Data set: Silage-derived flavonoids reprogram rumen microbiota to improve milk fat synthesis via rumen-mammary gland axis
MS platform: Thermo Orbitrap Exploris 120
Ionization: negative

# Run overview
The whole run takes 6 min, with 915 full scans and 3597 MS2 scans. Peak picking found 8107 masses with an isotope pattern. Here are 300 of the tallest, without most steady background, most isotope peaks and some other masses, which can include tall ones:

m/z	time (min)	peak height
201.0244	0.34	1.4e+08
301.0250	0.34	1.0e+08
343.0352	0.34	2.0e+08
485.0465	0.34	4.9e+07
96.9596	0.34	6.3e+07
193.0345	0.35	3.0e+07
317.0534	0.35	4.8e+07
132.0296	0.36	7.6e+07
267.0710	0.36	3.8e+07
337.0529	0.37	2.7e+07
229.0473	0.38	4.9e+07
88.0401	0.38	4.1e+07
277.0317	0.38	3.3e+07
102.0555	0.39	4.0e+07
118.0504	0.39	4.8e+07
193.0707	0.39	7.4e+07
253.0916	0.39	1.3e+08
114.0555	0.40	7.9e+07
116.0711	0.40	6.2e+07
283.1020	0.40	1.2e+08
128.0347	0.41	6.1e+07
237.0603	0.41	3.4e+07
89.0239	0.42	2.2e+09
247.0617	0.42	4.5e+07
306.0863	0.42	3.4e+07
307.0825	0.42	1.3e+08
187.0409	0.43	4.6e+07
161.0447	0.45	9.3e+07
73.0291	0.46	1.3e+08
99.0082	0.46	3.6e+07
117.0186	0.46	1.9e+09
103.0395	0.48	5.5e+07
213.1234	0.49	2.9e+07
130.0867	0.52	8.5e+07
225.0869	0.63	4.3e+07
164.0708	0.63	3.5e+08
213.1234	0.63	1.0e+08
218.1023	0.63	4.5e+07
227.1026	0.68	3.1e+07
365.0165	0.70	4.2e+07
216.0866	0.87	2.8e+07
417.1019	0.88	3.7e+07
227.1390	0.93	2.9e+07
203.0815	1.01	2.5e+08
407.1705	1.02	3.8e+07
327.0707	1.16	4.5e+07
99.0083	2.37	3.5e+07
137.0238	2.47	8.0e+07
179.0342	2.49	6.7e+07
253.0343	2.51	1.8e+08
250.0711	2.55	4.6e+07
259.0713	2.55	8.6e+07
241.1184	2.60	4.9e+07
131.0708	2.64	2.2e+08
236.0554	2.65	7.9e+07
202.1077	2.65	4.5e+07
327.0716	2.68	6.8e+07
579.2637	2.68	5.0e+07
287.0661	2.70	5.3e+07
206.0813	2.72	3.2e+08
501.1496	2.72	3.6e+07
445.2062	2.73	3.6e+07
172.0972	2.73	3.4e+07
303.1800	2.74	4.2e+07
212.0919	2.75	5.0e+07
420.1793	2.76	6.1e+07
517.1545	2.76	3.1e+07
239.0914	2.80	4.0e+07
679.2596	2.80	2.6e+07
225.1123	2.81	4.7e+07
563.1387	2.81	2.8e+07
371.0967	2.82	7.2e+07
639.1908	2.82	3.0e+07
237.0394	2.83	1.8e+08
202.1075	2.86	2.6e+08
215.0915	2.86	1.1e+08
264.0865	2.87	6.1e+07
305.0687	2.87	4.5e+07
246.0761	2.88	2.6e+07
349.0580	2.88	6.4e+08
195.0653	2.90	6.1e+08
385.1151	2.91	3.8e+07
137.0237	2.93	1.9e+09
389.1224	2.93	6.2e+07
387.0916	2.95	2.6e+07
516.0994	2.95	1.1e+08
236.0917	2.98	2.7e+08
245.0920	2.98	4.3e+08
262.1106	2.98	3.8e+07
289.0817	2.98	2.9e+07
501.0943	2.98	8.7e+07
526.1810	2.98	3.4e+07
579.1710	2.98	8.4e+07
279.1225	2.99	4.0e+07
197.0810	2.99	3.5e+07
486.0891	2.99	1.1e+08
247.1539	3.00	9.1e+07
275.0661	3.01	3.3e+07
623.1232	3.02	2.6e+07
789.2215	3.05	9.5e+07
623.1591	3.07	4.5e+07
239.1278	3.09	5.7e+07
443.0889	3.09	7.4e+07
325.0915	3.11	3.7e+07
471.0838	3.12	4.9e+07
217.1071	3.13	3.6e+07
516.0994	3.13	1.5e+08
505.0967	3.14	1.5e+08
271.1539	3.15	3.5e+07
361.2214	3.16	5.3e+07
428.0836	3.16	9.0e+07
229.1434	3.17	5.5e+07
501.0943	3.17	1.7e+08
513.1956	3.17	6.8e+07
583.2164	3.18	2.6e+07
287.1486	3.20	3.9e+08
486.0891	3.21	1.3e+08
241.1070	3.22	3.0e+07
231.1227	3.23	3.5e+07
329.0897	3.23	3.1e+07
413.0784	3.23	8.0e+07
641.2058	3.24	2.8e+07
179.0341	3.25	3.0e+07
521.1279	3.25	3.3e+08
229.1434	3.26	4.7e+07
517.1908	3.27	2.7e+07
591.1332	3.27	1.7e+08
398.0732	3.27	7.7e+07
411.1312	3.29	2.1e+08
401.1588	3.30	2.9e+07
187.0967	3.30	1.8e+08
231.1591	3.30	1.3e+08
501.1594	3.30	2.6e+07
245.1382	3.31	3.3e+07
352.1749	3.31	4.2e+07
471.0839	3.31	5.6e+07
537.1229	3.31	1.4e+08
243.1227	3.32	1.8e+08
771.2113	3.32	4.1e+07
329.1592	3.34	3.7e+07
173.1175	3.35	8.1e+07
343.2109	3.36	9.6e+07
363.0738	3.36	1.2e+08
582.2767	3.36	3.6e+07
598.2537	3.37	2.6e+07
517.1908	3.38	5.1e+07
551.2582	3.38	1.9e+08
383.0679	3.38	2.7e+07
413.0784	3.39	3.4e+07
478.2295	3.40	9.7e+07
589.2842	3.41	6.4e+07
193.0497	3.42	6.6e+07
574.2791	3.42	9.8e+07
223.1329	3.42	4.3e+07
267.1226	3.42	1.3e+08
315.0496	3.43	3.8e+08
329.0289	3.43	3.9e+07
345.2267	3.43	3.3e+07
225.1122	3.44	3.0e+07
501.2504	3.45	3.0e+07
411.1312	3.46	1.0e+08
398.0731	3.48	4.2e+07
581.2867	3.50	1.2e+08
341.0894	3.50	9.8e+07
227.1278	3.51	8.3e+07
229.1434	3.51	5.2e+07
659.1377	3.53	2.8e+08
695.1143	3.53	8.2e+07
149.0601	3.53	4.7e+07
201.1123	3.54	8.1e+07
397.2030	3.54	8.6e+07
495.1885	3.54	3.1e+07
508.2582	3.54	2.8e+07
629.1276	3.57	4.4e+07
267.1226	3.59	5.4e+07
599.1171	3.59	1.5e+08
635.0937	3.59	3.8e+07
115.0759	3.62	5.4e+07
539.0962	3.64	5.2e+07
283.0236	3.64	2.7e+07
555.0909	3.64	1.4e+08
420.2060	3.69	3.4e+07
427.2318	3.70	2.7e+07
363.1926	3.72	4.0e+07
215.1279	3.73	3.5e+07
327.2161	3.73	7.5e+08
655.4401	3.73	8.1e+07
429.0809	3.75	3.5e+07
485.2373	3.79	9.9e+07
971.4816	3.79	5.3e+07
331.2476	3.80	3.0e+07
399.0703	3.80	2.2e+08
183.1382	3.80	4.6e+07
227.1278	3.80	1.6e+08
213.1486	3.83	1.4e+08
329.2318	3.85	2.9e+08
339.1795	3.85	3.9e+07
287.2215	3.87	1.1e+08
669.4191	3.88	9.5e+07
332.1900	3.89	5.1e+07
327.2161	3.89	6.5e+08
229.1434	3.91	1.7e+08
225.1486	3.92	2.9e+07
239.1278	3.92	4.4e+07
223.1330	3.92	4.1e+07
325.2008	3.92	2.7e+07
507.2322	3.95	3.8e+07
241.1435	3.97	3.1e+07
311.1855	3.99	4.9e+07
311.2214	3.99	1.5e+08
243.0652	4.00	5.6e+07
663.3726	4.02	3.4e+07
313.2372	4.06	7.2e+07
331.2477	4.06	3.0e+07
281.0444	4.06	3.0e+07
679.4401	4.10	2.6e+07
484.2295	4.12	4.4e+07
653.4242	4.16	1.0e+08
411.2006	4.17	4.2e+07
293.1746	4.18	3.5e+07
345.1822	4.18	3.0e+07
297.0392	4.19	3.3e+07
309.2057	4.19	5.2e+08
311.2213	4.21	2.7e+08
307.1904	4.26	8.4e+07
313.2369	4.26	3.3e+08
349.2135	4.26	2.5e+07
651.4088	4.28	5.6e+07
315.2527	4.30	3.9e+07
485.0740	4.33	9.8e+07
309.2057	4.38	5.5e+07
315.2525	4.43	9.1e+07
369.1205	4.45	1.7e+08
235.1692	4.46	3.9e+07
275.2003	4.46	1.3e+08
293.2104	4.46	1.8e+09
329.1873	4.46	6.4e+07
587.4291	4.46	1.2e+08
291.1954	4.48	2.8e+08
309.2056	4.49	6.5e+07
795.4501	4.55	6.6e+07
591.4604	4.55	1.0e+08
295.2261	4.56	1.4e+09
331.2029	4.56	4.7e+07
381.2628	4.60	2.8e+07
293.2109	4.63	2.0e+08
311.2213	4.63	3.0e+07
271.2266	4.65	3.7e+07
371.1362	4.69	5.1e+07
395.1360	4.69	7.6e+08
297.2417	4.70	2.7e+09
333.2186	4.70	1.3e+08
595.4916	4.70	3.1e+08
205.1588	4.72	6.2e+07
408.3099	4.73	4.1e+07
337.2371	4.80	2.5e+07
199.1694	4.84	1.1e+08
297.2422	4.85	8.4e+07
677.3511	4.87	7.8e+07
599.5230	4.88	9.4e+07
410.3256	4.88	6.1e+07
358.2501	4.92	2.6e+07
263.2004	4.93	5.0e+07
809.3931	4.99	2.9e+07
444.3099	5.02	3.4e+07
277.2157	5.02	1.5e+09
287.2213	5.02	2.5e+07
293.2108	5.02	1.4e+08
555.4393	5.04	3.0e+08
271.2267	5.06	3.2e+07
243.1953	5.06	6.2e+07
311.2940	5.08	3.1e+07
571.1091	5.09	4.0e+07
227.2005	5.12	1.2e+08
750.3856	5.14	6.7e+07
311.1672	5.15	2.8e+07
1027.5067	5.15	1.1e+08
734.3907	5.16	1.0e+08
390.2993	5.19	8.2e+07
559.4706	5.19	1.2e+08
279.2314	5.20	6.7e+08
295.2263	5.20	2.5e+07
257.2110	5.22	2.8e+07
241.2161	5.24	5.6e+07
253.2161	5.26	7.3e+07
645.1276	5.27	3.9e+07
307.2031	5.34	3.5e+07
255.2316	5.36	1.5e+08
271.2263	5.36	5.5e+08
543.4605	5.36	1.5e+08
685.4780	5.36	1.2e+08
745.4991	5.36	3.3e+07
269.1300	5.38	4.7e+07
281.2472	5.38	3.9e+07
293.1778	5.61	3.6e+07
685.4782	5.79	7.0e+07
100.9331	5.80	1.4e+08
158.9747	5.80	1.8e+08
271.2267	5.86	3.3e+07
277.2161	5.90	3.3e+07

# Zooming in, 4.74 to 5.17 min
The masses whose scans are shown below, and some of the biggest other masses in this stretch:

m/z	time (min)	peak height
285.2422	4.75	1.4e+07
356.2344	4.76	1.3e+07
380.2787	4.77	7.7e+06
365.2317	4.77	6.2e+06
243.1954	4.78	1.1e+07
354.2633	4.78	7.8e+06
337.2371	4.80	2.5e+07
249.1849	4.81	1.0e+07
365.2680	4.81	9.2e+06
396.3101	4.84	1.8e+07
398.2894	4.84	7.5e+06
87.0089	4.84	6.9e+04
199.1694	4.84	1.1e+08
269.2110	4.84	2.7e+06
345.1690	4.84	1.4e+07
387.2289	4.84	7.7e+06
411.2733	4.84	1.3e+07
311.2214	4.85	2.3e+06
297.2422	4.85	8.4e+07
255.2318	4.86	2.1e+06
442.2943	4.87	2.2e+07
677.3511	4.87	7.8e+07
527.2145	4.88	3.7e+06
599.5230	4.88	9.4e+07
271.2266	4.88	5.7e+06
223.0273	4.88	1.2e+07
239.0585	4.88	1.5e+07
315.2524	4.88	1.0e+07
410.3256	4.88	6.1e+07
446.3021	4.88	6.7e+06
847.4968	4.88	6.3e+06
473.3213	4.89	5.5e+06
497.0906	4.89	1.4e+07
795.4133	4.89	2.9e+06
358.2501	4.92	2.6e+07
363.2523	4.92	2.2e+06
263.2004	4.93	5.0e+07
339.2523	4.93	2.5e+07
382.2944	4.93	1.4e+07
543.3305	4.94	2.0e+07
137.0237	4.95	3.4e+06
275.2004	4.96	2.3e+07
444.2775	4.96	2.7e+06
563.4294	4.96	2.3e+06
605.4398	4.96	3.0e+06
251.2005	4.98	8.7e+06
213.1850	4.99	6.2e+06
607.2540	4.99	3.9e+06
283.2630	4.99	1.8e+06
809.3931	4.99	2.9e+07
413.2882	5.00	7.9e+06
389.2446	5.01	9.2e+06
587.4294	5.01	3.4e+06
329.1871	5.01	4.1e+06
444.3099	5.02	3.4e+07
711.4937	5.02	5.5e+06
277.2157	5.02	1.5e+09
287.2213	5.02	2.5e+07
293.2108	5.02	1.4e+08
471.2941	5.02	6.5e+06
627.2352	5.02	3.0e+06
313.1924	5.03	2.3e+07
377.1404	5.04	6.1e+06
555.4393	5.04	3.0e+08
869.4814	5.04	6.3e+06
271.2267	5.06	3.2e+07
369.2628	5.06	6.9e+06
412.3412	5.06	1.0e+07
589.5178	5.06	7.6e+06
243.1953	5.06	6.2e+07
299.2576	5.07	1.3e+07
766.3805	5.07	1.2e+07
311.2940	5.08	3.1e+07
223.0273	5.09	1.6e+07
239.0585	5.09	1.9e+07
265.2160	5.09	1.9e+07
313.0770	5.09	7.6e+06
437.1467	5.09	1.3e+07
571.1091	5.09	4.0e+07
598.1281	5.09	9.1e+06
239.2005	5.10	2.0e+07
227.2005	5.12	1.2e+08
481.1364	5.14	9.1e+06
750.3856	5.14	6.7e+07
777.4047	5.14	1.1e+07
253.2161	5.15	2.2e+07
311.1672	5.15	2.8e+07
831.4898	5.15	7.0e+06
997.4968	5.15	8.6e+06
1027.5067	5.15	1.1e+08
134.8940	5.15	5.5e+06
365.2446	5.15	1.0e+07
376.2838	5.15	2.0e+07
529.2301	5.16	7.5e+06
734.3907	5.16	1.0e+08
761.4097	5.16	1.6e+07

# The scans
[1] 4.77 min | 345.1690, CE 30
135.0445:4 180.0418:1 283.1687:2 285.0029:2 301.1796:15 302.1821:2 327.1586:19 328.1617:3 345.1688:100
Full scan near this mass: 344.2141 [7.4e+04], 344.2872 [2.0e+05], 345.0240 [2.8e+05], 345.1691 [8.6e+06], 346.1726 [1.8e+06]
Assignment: Likely formula C20H26O5 ([M-H]-, ion C20H25O5-). Confidence 0.98.
Peak assignments: 345.1688: C20H25O5- (precursor) | 327.1586: C20H23O4- (loss of H2O) | 301.1796: C19H25O3- (loss of CO2) | 283.1687: C19H23O2- (loss of CH2O3) | 135.0445: C8H7O2-

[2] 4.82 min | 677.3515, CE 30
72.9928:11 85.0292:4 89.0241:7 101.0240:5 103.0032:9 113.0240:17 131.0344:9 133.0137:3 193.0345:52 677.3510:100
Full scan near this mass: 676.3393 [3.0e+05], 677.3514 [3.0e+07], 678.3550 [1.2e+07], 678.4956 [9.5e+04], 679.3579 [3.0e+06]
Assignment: [M-H]- of C36H54O12. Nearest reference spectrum Medicagenic acid 3-O-b-D-glucuronide, CC1(C)CCC2(C(=O)O)CCC3(C)C(=CCC4C5(C)CC(O)C(OC6OC(C(=O)O)C(O)C(O)C6O)C(C)(C(=O)O)C5CCC43C)C2C1; the fit is partial, so an isomer is as likely.
Peak assignments: 677.3510: C36H53O12- (precursor) | 193.0345: C6H9O7- | 133.0137: C4H5O5- | 131.0344: C5H7O4- | 113.0240: C5H5O3- | 101.0240: C4H5O3- | 89.0241: C3H5O3- | 72.9928: C2HO3-

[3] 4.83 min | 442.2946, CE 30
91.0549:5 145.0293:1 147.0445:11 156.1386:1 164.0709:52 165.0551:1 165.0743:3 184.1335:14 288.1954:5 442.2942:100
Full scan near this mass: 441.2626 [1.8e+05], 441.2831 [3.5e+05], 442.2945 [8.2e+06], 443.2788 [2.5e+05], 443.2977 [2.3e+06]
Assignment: Likely formula C27H41NO4 ([M-H]-, ion C27H40NO4-). Confidence 0.96.
Peak assignments: 442.2942: C27H40NO4- (precursor) | 288.1954: C18H26NO2- | 184.1335: C10H18NO2- | 164.0709: C9H10NO2- | 147.0445: C9H7O2- | 91.0549: C7H7-

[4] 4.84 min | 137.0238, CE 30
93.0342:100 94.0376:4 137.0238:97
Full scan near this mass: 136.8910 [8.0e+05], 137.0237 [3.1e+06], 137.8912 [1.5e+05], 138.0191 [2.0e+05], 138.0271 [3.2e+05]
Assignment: The ion is C7H5O3-. May be an in-source fragment. Confidence 1.00.
Peak assignments: 137.0238: C7H5O3- (precursor) | 93.0342: C6H5O- (loss of CO2)

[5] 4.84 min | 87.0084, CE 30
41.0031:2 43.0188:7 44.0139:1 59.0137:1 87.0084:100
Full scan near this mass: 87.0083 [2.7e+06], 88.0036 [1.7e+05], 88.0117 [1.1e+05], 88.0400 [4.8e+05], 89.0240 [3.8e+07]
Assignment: The ion is C3H3O3-. Confidence 1.00.
Peak assignments: 87.0084: C3H3O3- (precursor) | 59.0137: C2H3O2- (loss of CO) | 43.0188: C2H3O- (loss of CO2) | 41.0031: C2HO- (loss of CH2O2)

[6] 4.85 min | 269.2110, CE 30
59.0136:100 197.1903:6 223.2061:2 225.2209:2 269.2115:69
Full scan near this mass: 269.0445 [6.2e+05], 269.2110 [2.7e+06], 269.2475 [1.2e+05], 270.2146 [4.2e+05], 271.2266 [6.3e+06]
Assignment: The ion is C16H29O3-. Confidence 0.99.
Peak assignments: 269.2115: C16H29O3- (precursor) | 197.1903: C13H25O- (loss of C3H4O2) | 59.0136: C2H3O2-

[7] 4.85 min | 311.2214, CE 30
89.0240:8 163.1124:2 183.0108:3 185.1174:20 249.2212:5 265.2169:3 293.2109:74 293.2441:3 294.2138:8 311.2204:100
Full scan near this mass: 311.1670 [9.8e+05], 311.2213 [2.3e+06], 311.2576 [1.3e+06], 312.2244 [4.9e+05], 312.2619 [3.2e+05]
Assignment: The ion is C18H31O4-. Confidence 1.00.
Peak assignments: 311.2204: C18H31O4- (precursor) | 293.2109: C18H29O3- (loss of H2O) | 249.2212: C17H29O- (loss of CH2O3) | 185.1174: C10H17O3- | 89.0240: C3H5O3-

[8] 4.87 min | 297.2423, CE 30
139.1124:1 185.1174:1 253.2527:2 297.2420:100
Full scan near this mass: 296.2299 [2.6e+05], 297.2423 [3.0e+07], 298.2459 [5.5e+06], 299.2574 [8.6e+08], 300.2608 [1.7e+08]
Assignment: The ion is C18H33O3-. Confidence 1.00.
Peak assignments: 297.2420: C18H33O3- (precursor) | 253.2527: C17H33O- (loss of CO2) | 185.1174: C10H17O3- | 139.1124: C9H15O-

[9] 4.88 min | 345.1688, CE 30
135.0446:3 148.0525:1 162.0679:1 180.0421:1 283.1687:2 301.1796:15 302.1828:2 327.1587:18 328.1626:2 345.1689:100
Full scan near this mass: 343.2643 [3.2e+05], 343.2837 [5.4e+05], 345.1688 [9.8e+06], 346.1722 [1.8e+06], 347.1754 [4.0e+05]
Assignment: Likely formula C20H26O5 ([M-H]-, ion C20H25O5-). Confidence 0.98.
Peak assignments: 345.1689: C20H25O5- (precursor) | 327.1587: C20H23O4- (loss of H2O) | 301.1796: C19H25O3- (loss of CO2) | 283.1687: C19H23O2- (loss of CH2O3) | 135.0446: C8H7O2-

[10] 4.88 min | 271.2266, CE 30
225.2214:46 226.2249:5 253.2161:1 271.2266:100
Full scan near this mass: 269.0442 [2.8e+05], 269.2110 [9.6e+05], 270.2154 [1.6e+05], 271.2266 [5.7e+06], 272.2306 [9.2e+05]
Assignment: The ion is C16H31O3-. Confidence 1.00.
Peak assignments: 271.2266: C16H31O3- (precursor) | 225.2214: C15H29O- (loss of CH2O2)

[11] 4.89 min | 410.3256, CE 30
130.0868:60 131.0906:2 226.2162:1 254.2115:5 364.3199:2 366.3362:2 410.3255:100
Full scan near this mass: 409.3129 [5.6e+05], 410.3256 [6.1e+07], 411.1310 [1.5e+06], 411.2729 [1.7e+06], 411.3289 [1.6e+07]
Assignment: The ion is C24H44NO4-. Confidence 1.00. Class: Carboxylic acids and derivatives.
Peak assignments: 410.3255: C24H44NO4- (precursor) | 366.3362: C23H44NO2- (loss of CO2) | 254.2115: C15H28NO2- | 130.0868: C6H12NO2-

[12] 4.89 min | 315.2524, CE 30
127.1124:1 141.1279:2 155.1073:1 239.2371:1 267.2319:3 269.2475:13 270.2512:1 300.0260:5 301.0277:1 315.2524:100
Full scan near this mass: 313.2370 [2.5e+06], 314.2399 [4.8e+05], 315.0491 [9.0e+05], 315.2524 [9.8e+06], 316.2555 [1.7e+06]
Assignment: The ion is C18H35O4-. Confidence 1.00. Class: Fatty Acyls.
Peak assignments: 315.2524: C18H35O4- (precursor) | 269.2475: C17H33O2- (loss of CH2O2) | 267.2319: C17H31O2- (loss of CH4O2) | 239.2371: C16H31O- (loss of C2H4O3) | 155.1073: C9H15O2- | 141.1279: C9H17O- | 127.1124: C8H15O-

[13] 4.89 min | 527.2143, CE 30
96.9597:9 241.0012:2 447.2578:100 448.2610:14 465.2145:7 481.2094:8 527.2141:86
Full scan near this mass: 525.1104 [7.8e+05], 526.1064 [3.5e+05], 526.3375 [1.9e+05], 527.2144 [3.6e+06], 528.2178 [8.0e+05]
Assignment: The ion is C22H39O12S-. Confidence 0.96.
Peak assignments: 527.2141: C22H39O12S- (precursor) | 481.2094: C21H37O10S- (loss of CH2O2) | 465.2145: C21H37O9S- (loss of CH2O3) | 447.2578: C22H39O9- (loss of SO3) | 96.9597: HO4S-

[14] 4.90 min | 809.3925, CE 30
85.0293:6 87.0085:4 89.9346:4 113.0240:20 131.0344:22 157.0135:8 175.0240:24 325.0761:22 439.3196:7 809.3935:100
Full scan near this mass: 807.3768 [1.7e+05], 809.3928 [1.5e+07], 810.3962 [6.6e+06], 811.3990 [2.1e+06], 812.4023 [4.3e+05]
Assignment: Likely formula C41H62O16 ([M-H]-, ion C41H61O16-). Confidence 0.99.
Peak assignments: 809.3935: C41H61O16- (precursor) | 439.3196: C29H43O3- | 325.0761: C11H17O11- | 175.0240: C6H7O6- | 157.0135: C6H5O5- | 131.0344: C5H7O4- | 113.0240: C5H5O3- | 87.0085: C3H3O3- | 85.0293: C4H5O2-

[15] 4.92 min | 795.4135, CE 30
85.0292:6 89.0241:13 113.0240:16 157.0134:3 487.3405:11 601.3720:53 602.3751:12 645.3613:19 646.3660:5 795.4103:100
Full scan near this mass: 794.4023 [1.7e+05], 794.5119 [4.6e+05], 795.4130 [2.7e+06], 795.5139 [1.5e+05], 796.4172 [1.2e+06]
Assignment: Likely formula C41H64O15 ([M-H]-, ion C41H63O15-). Confidence 1.00.
Peak assignments: 795.4103: C41H63O15- (precursor) | 645.3613: C36H53O10- | 601.3720: C35H53O8- | 487.3405: C30H47O5- | 157.0134: C6H5O5- | 113.0240: C5H5O3- | 89.0241: C3H5O3- | 85.0292: C4H5O2-

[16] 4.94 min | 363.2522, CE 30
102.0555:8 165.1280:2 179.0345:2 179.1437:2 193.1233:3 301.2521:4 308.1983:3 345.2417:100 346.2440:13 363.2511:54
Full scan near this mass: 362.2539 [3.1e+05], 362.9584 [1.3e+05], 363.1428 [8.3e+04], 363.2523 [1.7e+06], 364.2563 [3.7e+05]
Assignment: Likely formula C22H36O4 ([M-H]-, ion C22H35O4-). Confidence 0.97.
Ranked candidates for C22H36O4 [M-H]-: 16,16-dimethyl Prostaglandin A1, CCCCC(C)(C)C(O)C=CC1C=CC(=O)C1CCCCCCC(=O)O, p=0.19 | something else, p=0.81
Peak assignments: 363.2511: C22H35O4- (precursor) | 345.2417: C22H33O3- (loss of H2O) | 301.2521: C21H33O- (loss of CH2O3)

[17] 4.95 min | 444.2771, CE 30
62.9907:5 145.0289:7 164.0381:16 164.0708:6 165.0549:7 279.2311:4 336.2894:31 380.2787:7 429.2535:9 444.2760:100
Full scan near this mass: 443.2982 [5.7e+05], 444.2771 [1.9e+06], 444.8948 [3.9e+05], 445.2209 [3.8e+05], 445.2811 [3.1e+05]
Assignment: Level 4: C23H43NO5S | [M-H]-.
Peak assignments: 444.2760: C23H42NO5S- (precursor) | 429.2535: C22H39NO5S-• | 380.2787: C22H38NO4- (loss of CH4OS) | 336.2894: C21H38NO2- | 279.2311: C18H31O2- | 165.0549: C9H9O3- | 164.0708: C9H10NO2- | 164.0381: C5H10NO3S- | 145.0289: C9H5O2- | 62.9907: CH3OS-

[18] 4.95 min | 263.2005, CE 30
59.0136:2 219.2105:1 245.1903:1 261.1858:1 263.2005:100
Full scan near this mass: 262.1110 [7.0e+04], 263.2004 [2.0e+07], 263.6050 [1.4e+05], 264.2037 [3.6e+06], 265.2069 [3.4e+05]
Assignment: Tentatively the lipid FA 17:3 (C17H28O2, [M-H]-). Confidence 0.59.
Peak assignments: 263.2005: C17H27O2- (precursor) | 245.1903: C17H25O- (loss of H2O) | 219.2105: C16H27- (loss of CO2) | 59.0136: C2H3O2-

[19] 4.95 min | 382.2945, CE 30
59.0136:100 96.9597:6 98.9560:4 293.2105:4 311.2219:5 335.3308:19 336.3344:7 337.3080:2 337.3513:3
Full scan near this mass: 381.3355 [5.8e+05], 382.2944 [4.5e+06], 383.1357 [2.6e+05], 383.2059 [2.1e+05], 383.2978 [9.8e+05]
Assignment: Likely formula C22H41NO4 ([M-H]-, ion C22H40NO4-). Confidence 0.71.
Peak assignments: 311.2219: C18H31O4- (loss of C4H9N) | 293.2105: C18H29O3- (loss of C4H11NO) | 59.0136: C2H3O2-

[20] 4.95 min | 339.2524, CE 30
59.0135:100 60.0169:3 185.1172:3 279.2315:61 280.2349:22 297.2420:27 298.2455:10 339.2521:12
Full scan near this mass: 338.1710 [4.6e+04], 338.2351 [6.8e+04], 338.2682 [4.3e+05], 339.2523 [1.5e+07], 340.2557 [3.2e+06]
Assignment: The ion is C20H35O4-. Confidence 1.00.
Peak assignments: 339.2521: C20H35O4- (precursor) | 297.2420: C18H33O3- (loss of C2H2O) | 279.2315: C18H31O2- (loss of C2H4O2) | 59.0135: C2H3O2-

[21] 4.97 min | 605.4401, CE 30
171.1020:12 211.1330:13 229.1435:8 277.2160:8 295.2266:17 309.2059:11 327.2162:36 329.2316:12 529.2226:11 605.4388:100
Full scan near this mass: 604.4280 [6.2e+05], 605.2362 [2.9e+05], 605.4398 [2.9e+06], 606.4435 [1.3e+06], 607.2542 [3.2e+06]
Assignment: Best ion formula, uncertain: C36H61O7-. Confidence 0.56.
Peak assignments: 605.4388: C36H61O7- (precursor) | 329.2316: C18H33O5- | 327.2162: C18H31O5- | 309.2059: C18H29O4- | 295.2266: C18H31O3- | 277.2160: C18H29O2- | 229.1435: C12H21O4- | 211.1330: C12H19O3- | 171.1020: C9H15O3-

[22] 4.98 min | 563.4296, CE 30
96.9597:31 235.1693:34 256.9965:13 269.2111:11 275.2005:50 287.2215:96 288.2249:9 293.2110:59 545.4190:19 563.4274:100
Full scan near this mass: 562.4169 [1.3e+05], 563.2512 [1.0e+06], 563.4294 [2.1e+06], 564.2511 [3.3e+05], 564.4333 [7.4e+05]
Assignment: The ion is C34H59O6-. Confidence 0.99.
Peak assignments: 563.4274: C34H59O6- (precursor) | 545.4190: C34H57O5- (loss of H2O) | 293.2110: C18H29O3- | 287.2215: C16H31O4- | 275.2005: C18H27O2- | 269.2111: C16H29O3- | 235.1693: C15H23O2-

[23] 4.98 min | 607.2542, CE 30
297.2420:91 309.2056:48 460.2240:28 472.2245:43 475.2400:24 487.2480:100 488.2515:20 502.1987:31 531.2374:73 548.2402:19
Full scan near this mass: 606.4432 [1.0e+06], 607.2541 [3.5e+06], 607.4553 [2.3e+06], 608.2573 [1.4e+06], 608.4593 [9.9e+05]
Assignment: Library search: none. No confident formula.

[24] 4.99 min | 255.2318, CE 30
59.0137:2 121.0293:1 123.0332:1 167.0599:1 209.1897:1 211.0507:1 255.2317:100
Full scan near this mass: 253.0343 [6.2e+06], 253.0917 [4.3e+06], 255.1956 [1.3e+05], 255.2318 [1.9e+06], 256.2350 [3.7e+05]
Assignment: The ion is C16H31O2-. May be an in-source fragment.

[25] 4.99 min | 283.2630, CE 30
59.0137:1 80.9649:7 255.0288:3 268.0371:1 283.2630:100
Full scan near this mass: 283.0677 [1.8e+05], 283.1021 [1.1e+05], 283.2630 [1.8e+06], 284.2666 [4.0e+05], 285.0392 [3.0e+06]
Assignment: The ion is C18H35O2-. May be an in-source fragment.

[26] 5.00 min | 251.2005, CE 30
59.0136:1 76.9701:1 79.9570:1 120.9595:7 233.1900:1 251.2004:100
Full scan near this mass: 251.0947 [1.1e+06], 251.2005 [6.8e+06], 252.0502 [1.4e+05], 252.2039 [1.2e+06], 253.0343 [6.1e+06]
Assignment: The ion is C16H27O2-.

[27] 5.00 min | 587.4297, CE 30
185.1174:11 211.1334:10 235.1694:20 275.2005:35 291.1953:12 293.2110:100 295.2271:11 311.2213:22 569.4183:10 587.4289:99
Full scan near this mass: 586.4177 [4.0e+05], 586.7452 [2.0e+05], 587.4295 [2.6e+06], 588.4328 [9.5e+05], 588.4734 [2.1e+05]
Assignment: Best ion formula, uncertain: C36H59O6-. Confidence 0.77.
Peak assignments: 587.4289: C36H59O6- (precursor) | 569.4183: C36H57O5- (loss of H2O) | 311.2213: C18H31O4- | 295.2271: C18H31O3- | 293.2110: C18H29O3- | 291.1953: C18H27O3- | 275.2005: C18H27O2- | 235.1694: C15H23O2- | 211.1334: C12H19O3- | 185.1174: C10H17O3-

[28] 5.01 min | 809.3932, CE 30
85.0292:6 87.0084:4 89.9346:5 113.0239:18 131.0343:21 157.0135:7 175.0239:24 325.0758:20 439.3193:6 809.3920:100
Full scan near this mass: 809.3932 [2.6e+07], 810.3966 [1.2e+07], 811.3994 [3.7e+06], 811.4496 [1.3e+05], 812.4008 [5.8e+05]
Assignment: Likely formula C41H62O16 ([M-H]-, ion C41H61O16-). Confidence 0.99.
Peak assignments: 809.3920: C41H61O16- (precursor) | 439.3193: C29H43O3- | 325.0758: C11H17O11- | 175.0239: C6H7O6- | 157.0135: C6H5O5- | 131.0343: C5H7O4- | 113.0239: C5H5O3- | 87.0084: C3H3O3- | 85.0292: C4H5O2-

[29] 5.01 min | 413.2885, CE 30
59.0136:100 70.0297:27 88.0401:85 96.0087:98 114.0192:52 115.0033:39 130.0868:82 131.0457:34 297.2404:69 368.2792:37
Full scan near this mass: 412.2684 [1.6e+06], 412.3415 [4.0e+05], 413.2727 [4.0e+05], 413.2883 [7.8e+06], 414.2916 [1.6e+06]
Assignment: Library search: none. No confident formula. By mass alone: 130.0868 C6H12NO2-, 115.0033 C4H3O4-, 114.0192 C4H4NO3-, 96.0087 C4H2NO2-, 88.0401 C3H6NO2-, 70.0297 C3H4NO-, 59.0136 C2H3O2-.

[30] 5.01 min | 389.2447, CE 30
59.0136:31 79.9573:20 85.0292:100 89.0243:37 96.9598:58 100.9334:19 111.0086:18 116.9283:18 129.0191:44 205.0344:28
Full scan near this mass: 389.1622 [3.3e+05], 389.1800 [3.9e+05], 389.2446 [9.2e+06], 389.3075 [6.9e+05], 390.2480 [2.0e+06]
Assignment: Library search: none. No confident formula. By mass alone: 129.0191 C5H5O4-, 111.0086 C5H3O3-, 89.0243 C3H5O3-, 85.0292 C4H5O2-, 59.0136 C2H3O2-.

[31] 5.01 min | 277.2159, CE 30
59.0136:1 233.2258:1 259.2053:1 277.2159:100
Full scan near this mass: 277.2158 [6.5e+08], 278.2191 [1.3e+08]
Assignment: The ion is C18H29O2-. Confidence 1.00. Class: Fatty Acyls. May be an in-source fragment.
Peak assignments: 277.2159: C18H29O2- (precursor) | 259.2053: C18H27O- (loss of H2O) | 233.2258: C17H29- (loss of CO2) | 59.0136: C2H3O2-

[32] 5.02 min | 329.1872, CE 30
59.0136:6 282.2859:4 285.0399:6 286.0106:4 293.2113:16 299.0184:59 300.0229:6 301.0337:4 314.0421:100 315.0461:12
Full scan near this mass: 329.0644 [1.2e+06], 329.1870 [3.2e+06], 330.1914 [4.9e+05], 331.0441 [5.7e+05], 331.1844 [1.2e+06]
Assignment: The ion is C18H30ClO3-. Another ion of the same compound would help confirm this. Some main peaks are unassigned, so the spectrum may be mixed.

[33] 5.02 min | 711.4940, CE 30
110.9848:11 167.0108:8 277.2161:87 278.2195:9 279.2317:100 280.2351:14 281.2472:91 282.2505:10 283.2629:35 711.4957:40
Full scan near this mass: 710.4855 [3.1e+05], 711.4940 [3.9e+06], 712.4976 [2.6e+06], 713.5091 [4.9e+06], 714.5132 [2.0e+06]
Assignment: Likely formula C40H73O8P ([M-H]-, ion C40H72O8P-). Confidence 1.00.
Peak assignments: 711.4957: C40H72O8P- (precursor) | 283.2629: C18H35O2- | 281.2472: C18H33O2- | 279.2317: C18H31O2- | 277.2161: C18H29O2- | 167.0108: C4H8O5P- | 110.9848: CH4O4P-

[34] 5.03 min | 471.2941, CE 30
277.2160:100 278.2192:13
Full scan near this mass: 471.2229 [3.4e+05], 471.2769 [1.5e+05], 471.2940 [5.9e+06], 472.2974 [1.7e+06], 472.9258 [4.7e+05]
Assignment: Likely formula C25H44O8 ([M-H]-, ion C25H43O8-). Confidence 0.72.
Peak assignments: 277.2160: C18H29O2-

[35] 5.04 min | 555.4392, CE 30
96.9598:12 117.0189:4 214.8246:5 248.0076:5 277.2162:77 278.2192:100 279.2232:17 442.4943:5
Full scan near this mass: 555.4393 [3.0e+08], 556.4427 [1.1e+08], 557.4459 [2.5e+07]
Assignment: Elutes with scan 31, and together they fit one molecule, C18H30O2, as [M-H]- there and [2M-H]- here. The ion is then C36H59O4-.

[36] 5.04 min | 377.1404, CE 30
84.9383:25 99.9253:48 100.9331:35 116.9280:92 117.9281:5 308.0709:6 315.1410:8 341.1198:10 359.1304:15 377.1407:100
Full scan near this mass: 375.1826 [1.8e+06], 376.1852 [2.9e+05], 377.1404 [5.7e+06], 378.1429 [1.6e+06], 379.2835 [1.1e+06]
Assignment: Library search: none. No confident formula. Neutral losses: H2O to 359.1304, 2 H2O to 341.1198.

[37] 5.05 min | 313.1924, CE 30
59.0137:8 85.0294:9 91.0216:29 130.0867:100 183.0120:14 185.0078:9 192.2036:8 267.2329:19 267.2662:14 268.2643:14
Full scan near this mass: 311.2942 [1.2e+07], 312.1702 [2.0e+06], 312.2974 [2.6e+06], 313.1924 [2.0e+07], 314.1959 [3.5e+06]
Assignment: Appears at about the same time as scan 31, and together they fit one molecule, C18H30O2, as [M-H]- there and [M+Cl]- here. The ion is then C18H30ClO2-.

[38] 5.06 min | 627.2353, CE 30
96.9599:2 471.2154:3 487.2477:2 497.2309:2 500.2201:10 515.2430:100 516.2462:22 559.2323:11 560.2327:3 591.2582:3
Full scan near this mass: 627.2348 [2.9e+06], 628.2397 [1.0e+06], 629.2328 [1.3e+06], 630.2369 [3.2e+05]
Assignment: Best ion formula, uncertain: C35H36ClN4O5-. Confidence 0.51.
Peak assignments: 559.2323: C34H31N4O4- | 515.2430: C33H31N4O2- | 500.2201: C34H30NO3-

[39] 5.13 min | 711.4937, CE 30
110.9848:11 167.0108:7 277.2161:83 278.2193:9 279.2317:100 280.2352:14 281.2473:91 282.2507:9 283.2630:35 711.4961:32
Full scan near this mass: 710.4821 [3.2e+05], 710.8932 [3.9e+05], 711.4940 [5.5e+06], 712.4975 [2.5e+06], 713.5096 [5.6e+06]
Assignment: Likely formula C40H73O8P ([M-H]-, ion C40H72O8P-). Confidence 1.00.
Peak assignments: 711.4961: C40H72O8P- (precursor) | 283.2630: C18H35O2- | 281.2473: C18H33O2- | 279.2317: C18H31O2- | 277.2161: C18H29O2- | 167.0108: C4H8O5P- | 110.9848: CH4O4P-

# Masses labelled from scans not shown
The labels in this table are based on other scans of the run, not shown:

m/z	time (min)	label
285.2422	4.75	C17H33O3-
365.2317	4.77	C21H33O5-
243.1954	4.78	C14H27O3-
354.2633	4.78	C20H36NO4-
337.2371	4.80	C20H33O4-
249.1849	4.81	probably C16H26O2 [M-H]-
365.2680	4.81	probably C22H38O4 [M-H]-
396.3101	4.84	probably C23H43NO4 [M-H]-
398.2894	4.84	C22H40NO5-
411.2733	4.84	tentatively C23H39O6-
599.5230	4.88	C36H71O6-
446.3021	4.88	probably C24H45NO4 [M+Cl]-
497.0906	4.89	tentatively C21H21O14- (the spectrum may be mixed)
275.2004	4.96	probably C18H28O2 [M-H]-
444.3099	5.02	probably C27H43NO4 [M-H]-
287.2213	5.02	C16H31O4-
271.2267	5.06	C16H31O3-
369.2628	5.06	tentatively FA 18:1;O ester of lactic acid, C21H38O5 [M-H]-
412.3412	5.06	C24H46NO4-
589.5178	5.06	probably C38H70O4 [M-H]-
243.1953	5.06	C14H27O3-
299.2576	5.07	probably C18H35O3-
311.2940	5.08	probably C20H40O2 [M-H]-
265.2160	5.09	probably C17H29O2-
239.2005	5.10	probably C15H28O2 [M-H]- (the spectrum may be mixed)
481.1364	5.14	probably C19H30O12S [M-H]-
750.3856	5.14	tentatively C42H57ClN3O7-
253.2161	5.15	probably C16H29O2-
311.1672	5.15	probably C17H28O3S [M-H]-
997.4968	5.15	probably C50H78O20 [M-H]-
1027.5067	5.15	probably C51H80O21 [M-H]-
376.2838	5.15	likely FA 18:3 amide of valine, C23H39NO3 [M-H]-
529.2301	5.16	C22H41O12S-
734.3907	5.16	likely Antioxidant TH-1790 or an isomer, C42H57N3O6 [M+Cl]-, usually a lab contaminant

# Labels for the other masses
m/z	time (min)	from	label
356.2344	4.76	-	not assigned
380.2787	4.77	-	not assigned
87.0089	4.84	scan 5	C3H3O3-
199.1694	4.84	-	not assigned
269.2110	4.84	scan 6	C16H29O3-
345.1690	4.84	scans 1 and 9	probably C20H26O5 [M-H]-
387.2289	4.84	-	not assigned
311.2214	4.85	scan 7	C18H31O4-
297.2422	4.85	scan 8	C18H33O3-
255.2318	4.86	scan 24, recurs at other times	probably C16H31O2- (perhaps background, or a peak's tail)
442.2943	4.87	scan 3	probably C27H41NO4 [M-H]-
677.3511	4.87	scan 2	tentatively Medicagenic acid 3-O-b-D-glucuronide or an isomer, C36H54O12 [M-H]-
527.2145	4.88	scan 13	C22H39O12S-
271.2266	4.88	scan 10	C16H31O3-
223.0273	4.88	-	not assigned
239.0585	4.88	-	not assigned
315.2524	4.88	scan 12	C18H35O4-
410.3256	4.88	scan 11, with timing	probably [M-H]- of the molecule that gives 446.3021 (C24H45NO4)
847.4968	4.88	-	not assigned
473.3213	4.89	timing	probably [M+NO3]- of the molecule that gives 446.3021 (C24H45NO4)
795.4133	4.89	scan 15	probably C41H64O15 [M-H]-
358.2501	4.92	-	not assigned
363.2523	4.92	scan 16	probably C22H36O4 [M-H]-
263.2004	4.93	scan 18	tentatively FA 17:3, C17H28O2 [M-H]-
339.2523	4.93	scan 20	C20H35O4-
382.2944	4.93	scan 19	probably C22H41NO4 [M-H]-
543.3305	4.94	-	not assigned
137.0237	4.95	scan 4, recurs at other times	C7H5O3- (perhaps background, or a peak's tail)
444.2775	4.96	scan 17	probably C23H43NO5S [M-H]-
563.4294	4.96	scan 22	C34H59O6-
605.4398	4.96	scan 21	tentatively C36H61O7-
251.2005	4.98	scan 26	probably C16H27O2-
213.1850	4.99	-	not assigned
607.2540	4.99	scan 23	not assigned
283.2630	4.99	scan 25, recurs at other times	probably C18H35O2- (perhaps background, or a peak's tail)
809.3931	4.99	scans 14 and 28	probably C41H62O16 [M-H]-
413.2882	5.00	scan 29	not assigned
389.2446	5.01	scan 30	not assigned
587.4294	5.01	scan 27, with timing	probably [2M-H]- of the molecule that gives 329.1871 (C18H30O3)
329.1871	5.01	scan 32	probably C18H30ClO3- (the spectrum may be mixed), which with 293.2108 and 587.4294 fits [M+Cl]- of C18H30O3
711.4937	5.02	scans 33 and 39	probably C40H73O8P [M-H]-
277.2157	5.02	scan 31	C18H29O2-, which with 313.1924 and 555.4393 fits [M-H]- of C18H30O2
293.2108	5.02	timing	probably [M-H]- of the molecule that gives 329.1871 (C18H30O3)
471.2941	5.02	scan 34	probably C25H44O8 [M-H]-
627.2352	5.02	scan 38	tentatively C35H36ClN4O5-
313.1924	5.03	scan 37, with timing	probably [M+Cl]- of the molecule that gives 277.2157 (C18H30O2)
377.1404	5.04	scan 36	not assigned
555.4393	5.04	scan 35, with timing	probably [2M-H]- of the molecule that gives 277.2157 (C18H30O2)
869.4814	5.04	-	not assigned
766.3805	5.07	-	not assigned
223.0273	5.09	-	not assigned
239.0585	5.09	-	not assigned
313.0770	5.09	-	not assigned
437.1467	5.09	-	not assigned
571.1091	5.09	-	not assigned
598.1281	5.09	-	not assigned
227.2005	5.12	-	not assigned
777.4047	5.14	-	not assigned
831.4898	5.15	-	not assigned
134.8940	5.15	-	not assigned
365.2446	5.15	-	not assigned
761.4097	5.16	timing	probably [M+NO3]- of the molecule that gives 734.3907 (likely Antioxidant TH-1790 or an isomer), usually a lab contaminant

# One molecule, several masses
- At 4.88 min, 3 masses probably come from one molecule, C24H45NO4: 446.3021 [M+Cl]-, 410.3256 [M-H]- and 473.3213 [M+NO3]-.
- At 5.01 min, 3 masses probably come from one molecule, C18H30O3: 329.1871 [M+Cl]-, 293.2108 [M-H]- and 587.4294 [2M-H]-.
- At 5.02 min, 3 masses probably come from one molecule, C18H30O2: 277.2157 [M-H]-, 313.1924 [M+Cl]- and 555.4393 [2M-H]-.
- At 5.16 min, 2 masses probably come from one molecule, likely Antioxidant TH-1790 or an isomer (C42H57N3O6), usually a lab contaminant: 734.3907 [M+Cl]- and 761.4097 [M+NO3]-.